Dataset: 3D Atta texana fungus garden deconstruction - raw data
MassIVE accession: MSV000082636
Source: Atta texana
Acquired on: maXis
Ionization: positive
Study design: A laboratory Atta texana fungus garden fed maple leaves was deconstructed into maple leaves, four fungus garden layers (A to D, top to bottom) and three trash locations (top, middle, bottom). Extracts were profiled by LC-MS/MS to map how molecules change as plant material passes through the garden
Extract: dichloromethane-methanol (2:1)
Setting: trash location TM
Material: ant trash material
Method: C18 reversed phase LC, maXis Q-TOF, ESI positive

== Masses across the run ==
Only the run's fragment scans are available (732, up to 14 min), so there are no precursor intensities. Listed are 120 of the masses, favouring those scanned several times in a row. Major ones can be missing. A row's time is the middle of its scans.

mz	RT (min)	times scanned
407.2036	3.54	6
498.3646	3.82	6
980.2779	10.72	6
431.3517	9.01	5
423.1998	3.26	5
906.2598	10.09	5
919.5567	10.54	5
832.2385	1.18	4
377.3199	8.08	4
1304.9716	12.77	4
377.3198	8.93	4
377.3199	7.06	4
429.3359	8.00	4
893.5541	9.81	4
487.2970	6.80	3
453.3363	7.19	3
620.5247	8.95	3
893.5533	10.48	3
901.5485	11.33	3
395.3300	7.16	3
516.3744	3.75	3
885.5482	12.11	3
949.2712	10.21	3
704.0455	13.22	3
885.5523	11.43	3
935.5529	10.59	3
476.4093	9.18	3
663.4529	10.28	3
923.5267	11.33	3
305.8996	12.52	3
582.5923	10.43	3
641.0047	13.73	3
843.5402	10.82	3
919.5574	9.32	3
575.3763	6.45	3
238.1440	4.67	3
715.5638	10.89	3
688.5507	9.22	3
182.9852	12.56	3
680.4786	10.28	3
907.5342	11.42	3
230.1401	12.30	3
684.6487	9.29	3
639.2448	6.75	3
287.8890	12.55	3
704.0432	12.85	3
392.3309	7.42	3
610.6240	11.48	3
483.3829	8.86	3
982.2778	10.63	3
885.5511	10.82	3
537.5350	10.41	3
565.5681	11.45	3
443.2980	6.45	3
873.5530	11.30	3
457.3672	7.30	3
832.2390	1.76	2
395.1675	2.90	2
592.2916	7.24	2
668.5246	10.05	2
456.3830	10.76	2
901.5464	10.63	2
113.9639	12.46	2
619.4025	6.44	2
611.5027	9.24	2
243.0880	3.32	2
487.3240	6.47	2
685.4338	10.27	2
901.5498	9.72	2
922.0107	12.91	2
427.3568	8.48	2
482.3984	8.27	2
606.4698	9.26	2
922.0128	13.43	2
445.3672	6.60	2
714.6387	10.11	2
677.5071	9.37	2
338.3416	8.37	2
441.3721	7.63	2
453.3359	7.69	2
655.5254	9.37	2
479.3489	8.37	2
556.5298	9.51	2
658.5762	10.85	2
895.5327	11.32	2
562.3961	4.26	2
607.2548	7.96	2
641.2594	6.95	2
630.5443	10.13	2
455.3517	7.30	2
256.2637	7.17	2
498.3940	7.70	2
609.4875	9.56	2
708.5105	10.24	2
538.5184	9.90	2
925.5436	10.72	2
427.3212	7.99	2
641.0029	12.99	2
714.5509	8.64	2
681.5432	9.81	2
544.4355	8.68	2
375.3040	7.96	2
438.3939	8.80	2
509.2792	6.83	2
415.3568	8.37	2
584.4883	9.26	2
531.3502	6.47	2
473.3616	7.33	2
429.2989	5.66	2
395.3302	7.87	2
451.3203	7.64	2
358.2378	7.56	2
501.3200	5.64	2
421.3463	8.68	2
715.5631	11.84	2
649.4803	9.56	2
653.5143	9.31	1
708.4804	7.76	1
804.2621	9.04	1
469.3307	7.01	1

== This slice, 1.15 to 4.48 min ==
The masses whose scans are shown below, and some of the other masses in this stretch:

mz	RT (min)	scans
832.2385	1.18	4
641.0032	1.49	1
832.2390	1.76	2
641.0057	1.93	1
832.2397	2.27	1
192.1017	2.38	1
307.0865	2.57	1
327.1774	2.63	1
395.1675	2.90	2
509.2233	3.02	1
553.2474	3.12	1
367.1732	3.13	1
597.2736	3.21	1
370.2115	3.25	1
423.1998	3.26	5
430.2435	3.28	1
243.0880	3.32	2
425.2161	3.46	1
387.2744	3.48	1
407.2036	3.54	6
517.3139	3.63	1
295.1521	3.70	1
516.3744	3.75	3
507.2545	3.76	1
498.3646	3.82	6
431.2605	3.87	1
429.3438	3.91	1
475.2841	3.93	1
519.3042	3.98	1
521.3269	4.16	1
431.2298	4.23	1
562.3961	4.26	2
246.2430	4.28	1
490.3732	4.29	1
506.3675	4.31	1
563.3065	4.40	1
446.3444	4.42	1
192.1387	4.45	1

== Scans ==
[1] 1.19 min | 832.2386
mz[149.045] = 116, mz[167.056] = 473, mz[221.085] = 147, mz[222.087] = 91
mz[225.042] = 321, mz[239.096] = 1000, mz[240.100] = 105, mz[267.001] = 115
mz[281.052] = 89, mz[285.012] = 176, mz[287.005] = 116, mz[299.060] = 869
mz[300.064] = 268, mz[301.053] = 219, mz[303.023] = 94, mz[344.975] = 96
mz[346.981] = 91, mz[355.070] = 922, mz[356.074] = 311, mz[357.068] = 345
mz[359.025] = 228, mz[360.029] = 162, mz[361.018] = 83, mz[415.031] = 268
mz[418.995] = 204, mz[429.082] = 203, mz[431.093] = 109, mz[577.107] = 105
Likely siloxane background ion.

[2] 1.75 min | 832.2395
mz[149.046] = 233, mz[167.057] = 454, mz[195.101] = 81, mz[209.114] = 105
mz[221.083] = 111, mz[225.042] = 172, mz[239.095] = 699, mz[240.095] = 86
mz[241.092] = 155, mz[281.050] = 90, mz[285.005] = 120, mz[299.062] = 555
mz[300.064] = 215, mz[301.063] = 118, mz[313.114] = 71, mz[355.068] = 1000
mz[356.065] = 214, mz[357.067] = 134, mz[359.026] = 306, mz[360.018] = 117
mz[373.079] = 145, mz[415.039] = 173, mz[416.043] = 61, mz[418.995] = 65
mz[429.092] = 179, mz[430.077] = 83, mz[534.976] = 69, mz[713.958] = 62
Likely siloxane background ion.

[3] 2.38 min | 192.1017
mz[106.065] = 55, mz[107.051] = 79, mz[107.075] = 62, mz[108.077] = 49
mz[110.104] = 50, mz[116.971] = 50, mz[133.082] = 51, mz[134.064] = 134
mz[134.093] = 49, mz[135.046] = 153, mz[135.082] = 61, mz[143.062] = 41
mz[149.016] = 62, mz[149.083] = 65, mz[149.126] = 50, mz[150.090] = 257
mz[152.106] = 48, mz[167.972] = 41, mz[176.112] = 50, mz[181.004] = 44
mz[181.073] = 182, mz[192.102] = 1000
Composition C11H14NO2+; not identified further.

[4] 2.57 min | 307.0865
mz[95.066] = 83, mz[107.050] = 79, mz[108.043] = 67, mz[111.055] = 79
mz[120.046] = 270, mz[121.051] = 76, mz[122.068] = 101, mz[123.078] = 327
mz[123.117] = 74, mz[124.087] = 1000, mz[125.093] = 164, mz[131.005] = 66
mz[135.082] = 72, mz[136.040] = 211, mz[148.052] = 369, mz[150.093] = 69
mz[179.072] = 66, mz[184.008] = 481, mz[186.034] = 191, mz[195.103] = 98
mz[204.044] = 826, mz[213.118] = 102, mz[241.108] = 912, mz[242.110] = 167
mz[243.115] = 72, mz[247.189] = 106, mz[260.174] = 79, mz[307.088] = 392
[M+H]+ of C13H14N4O3S; best candidate, uncertain: Cc1cc(C)nc(NS(=O)(=O)c2ccc(NC=O)cc2)n1.
Assigned peaks: 107.050 C7H7O+; 111.055 C5H7N2O+; 123.078 C6H9N3+•; 124.087 C6H10N3+; 136.040 C7H6NO2+; 148.052 C9H8O2+•; 186.034 C8H10O3S+•; 204.044 C6H10N3O3S+; 241.108 C13H13N4O+; 307.088 precursor
Candidates for C13H14N4O3S [M+H]+, with the chance of each: Cc1cc(C)nc(NS(=O)(=O)c2ccc(NC=O)cc2)n1, p=0.70; none of these, p=0.30

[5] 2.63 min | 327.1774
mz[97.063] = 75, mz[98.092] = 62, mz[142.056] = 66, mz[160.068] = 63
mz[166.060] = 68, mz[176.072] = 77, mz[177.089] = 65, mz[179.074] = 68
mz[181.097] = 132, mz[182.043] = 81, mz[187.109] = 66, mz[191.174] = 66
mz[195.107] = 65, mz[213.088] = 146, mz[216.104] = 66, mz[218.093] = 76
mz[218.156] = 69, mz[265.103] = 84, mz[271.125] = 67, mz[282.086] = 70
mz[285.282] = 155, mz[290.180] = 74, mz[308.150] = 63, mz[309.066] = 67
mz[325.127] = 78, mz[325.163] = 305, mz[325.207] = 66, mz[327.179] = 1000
Low-mass fragments fit 166.060 C7H8N3O2+. No formula scored well. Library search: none.

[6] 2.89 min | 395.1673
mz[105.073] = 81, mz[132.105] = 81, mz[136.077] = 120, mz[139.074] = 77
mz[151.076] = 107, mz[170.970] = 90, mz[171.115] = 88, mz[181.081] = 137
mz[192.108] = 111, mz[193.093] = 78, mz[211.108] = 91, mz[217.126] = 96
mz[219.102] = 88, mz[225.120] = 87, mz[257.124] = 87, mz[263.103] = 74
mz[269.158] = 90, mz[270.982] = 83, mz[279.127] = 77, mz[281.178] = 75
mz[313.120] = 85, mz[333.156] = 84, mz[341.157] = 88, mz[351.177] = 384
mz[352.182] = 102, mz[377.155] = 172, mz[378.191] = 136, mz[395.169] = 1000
Precursor loses CO2 to 351.177. Low-mass fragments fit 151.076 C9H11O2+. No formula scored well. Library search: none.

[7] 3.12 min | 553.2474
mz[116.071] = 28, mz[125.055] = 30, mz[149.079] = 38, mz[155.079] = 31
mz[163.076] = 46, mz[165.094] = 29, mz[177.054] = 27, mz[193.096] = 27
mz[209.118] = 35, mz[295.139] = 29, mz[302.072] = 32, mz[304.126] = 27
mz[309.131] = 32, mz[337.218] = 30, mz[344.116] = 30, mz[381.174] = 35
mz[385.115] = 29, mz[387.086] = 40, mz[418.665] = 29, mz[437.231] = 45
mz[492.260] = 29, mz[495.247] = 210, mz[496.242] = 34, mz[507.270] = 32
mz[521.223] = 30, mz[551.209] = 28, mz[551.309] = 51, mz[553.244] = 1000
Precursor loses CH4O to 521.223. Low-mass fragments fit 116.071 C5H10NO2+. No formula scored well. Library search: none.

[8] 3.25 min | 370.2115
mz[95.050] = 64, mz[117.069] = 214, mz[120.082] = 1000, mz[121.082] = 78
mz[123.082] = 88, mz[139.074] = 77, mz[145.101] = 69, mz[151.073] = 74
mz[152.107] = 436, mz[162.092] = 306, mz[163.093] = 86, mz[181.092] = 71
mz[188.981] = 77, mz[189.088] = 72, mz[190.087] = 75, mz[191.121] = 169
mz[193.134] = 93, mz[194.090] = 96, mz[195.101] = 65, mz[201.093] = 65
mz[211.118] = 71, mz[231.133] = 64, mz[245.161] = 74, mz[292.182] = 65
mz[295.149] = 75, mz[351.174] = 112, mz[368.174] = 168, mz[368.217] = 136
Tentative composition C21H28N3O3+.

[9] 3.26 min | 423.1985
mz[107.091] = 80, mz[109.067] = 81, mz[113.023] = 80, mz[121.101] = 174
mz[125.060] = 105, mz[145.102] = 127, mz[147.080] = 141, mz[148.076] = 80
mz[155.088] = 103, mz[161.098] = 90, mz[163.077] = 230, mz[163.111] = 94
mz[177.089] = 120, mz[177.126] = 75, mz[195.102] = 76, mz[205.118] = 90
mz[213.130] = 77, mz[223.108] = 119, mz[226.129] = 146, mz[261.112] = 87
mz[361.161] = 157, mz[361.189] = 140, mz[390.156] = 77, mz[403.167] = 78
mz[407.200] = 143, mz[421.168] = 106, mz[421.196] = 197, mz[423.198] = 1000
Tentative composition C20H32NaO8+. This scan alone may not settle the call.

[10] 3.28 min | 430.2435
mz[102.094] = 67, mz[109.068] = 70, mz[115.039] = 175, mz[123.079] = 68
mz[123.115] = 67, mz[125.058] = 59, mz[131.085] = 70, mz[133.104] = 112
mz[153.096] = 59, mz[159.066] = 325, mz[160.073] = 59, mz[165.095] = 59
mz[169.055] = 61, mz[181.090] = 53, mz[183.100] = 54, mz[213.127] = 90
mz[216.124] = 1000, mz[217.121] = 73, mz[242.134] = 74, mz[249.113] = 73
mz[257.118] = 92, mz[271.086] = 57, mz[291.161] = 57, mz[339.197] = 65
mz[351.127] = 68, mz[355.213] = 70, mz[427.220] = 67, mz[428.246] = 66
Tentative composition C21H36NO8+.
Assigned peaks: 115.039 C5H7O3+; 131.085 C10H11+; 213.127 C15H17O+; 216.124 C10H18NO4+; 217.121 C14H17O2+; 355.213 C19H31O6+

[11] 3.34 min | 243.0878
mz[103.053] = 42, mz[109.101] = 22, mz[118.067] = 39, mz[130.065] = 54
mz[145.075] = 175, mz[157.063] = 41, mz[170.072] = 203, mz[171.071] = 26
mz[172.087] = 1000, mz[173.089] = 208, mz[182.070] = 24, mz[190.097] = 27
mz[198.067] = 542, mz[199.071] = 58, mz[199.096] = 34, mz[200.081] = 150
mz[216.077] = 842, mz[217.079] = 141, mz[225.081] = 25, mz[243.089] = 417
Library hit: lumichrome; C12H10N4O2; [M+H]+; c1(=O)[nH]c(=O)[nH]c2nc3cc(C)c(C)cc3nc12.
Assigned peaks: 130.065 C9H8N+; 170.072 C10H8N3+; 172.087 C10H10N3+; 182.070 C11H8N3+; 198.067 C11H8N3O+; 200.081 C11H10N3O+; 216.077 C11H10N3O2+; 243.089 precursor

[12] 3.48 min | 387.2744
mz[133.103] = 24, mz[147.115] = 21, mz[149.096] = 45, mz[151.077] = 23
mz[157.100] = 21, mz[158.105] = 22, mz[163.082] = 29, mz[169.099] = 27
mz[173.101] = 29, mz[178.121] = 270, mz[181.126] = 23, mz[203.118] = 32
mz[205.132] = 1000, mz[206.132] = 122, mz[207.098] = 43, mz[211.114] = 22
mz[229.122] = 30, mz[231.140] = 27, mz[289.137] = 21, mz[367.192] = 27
Tentative composition C20H36N4NaO2+.
Assigned peaks: 149.096 C10H13O+; 178.121 C9H17NNaO+; 205.132 C10H18N2NaO+

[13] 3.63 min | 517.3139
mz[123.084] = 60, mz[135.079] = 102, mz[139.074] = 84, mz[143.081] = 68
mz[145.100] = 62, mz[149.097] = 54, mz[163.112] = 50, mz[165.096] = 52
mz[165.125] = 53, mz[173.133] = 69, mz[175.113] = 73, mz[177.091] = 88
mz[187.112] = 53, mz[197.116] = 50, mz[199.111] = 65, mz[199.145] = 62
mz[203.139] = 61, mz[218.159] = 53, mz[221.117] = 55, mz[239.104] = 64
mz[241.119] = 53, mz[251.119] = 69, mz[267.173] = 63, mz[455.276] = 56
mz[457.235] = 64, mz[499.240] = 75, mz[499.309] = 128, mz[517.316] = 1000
Composition C30H45O7+; not identified further. This scan alone may not settle the call.

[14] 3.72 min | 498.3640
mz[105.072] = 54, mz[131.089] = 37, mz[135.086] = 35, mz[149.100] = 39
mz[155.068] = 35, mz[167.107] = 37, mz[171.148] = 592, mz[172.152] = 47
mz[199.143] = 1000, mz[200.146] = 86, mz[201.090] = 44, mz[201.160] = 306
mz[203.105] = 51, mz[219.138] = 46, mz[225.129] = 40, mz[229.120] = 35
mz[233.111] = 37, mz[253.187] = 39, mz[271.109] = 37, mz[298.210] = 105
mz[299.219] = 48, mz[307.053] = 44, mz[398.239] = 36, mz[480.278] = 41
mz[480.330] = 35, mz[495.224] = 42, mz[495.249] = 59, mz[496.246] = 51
C25H48N5O5+; most likely C25H47N5O5 as [M+H]+. No structure assigned.
Assigned peaks: 171.148 C9H19N2O+; 201.090 C13H13O2+; 201.160 C10H21N2O2+; 219.138 C14H19O2+
Candidates for C25H47N5O5 [M+H]+, with the chance of each: CC(C)C(C=O)NC(=O)C(NC(=O)C(NC(=O)C(NC(=O)C(N)C(C)C)C(C)C)C(C)C)C(C)C (in silico), p=0.12; none of these, p=0.88

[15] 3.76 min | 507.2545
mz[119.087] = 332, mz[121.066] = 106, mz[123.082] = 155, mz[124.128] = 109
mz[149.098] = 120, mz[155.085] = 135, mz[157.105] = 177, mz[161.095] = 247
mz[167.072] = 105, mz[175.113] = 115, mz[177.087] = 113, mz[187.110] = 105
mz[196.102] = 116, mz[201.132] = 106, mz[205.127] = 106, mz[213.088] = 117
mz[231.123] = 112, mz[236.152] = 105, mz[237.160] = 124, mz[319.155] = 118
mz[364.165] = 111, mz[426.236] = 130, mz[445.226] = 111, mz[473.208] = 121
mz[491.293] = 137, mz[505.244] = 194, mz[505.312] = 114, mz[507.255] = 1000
Tentative composition C25H40NaO9+. This scan alone may not settle the call.

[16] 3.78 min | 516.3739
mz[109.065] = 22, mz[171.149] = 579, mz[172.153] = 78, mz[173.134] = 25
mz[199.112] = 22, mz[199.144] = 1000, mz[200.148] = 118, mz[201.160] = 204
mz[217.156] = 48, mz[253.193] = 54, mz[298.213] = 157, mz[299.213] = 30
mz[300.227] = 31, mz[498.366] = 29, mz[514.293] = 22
Tentative composition C25H50N5O6+. This ion alone may not settle the call.
Assigned peaks: 171.149 C9H19N2O+; 199.144 C10H19N2O2+; 201.160 C10H21N2O2+; 298.213 C15H28N3O3+

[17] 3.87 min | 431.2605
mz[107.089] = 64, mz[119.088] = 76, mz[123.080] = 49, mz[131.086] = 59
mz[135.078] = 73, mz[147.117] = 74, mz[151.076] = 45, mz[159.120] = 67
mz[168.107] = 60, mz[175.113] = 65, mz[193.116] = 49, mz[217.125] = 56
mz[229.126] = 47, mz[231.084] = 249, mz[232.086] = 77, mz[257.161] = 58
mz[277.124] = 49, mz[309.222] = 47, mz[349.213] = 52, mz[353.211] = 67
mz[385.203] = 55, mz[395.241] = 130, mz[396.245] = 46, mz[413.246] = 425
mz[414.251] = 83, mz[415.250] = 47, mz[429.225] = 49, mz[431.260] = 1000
Precursor loses 2 H2O to 395.241. Low-mass fragments fit 147.117 C11H15+, 131.086 C10H11+. No formula scored well. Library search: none.

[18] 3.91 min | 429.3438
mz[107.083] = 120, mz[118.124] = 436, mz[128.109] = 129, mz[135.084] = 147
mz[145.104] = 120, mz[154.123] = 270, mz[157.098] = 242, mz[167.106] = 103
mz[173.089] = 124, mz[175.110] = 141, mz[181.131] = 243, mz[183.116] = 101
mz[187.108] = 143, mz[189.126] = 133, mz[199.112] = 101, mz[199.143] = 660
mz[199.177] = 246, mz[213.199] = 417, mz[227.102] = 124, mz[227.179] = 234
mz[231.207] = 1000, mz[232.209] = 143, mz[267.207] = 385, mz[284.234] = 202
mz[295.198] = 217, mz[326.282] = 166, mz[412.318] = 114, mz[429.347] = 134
C22H45N4O4+; most likely C22H44N4O4 as [M+H]+. No structure assigned.
Assigned peaks: 154.123 C9H16NO+; 157.098 C7H13N2O2+; 167.106 C10H15O2+; 175.110 C10H13N3+•; 187.108 C8H15N2O3+; 189.126 C11H15N3+•; 199.112 C14H15O+; 199.143 C10H19N2O2+; 227.102 C10H15N2O4+; 227.179 C17H23+; 231.207 C12H27N2O2+; 267.207 C15H27N2O2+; 412.318 C22H42N3O4+; 429.347 precursor

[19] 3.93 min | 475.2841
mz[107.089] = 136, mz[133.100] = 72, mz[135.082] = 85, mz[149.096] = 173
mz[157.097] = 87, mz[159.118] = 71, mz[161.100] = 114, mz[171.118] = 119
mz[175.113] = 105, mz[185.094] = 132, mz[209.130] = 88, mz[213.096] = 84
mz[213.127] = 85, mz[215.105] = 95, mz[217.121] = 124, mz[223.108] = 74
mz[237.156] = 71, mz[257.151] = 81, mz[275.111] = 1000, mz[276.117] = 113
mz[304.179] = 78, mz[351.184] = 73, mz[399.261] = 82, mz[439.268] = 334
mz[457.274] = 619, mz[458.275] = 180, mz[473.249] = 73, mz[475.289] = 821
Tentative composition C28H43O4S+. This scan alone may not settle the call.
Assigned peaks: 133.100 C10H13+; 149.096 C10H13O+; 161.100 C8H17OS+; 175.113 C12H15O+; 213.127 C15H17O+; 215.105 C14H15O2+; 275.111 C16H19O2S+; 439.268 C28H39O2S+; 475.289 precursor
Candidates for C28H42O4S [M+H]+, with the chance of each: Lunacalcipol, C=C1C(=CC=C2CCCC3(C)C(C(C)CC=CS(=O)(=O)C(C)(C)C)=CCC23)CC(O)CC1O, p=0.33; none of these, p=0.67

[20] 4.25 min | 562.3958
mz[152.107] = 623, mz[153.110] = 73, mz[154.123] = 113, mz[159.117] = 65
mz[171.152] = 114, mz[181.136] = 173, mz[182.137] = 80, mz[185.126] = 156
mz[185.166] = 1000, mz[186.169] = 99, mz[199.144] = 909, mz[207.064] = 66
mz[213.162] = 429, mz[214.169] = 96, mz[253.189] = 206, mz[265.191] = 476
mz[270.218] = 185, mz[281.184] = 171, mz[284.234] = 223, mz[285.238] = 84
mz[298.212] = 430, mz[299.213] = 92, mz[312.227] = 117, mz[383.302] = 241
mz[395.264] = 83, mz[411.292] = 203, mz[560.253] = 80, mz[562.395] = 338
C30H52N5O5+; most likely C30H51N5O5 as [M+H]+. No structure assigned.
Assigned peaks: 152.107 C9H14NO+; 154.123 C9H16NO+; 159.117 C12H15+; 185.166 C10H21N2O+; 199.144 C10H19N2O2+; 207.064 C11H11O4+; 253.189 C12H23N5O+•; 265.191 C15H25N2O2+; 270.218 C14H28N3O2+; 298.212 C15H28N3O3+; 312.227 C16H30N3O3+; 383.302 C20H39N4O3+; 395.264 C20H35N4O4+; 562.395 precursor

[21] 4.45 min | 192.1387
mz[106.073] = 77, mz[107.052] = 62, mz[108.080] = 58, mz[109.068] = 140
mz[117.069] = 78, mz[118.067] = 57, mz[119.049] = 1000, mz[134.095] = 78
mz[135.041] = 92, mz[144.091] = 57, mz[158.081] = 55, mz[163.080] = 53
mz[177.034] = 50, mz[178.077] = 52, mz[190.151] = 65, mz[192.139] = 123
Composition C12H18NO+; not identified further. Class: Benzene and substituted derivatives.
Assigned peaks: 108.080 C7H10N+; 119.049 C8H7O+; 192.139 precursor

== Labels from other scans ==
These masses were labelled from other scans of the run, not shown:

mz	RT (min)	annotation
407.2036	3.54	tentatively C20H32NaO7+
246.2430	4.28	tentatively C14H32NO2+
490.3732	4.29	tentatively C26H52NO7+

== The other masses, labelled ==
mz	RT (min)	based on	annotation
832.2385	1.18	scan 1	probably a siloxane background ion
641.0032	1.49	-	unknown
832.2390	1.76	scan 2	probably a siloxane background ion
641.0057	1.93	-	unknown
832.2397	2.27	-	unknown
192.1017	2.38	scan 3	probably C11H14NO2+
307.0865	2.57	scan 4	tentatively Cc1cc(C)nc(NS(=O)(=O)c2ccc(NC=O)cc2)n1, C13H14N4O3S [M+H]+
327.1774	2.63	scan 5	unknown
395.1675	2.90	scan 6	unknown
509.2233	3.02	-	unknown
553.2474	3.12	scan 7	unknown
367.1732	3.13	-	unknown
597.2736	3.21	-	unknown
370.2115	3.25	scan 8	tentatively C21H28N3O3+
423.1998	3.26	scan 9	tentatively C20H32NaO8+
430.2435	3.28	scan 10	tentatively C21H36NO8+
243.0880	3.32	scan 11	putatively lumichrome, C12H10N4O2 [M+H]+
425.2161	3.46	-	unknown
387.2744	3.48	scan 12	tentatively C20H36N4NaO2+
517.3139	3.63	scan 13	probably C30H45O7+
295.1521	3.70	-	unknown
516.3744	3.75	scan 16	tentatively C25H50N5O6+
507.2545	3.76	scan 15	tentatively C25H40NaO9+
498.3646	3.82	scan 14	probably C25H47N5O5 [M+H]+
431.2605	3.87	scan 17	unknown
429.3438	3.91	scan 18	probably C22H44N4O4 [M+H]+
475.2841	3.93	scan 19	tentatively C28H43O4S+
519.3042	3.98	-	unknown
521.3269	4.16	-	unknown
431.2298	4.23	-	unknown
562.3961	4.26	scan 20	probably C30H51N5O5 [M+H]+
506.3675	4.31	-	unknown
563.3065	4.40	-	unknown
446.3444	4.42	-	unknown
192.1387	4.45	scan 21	C12H18NO+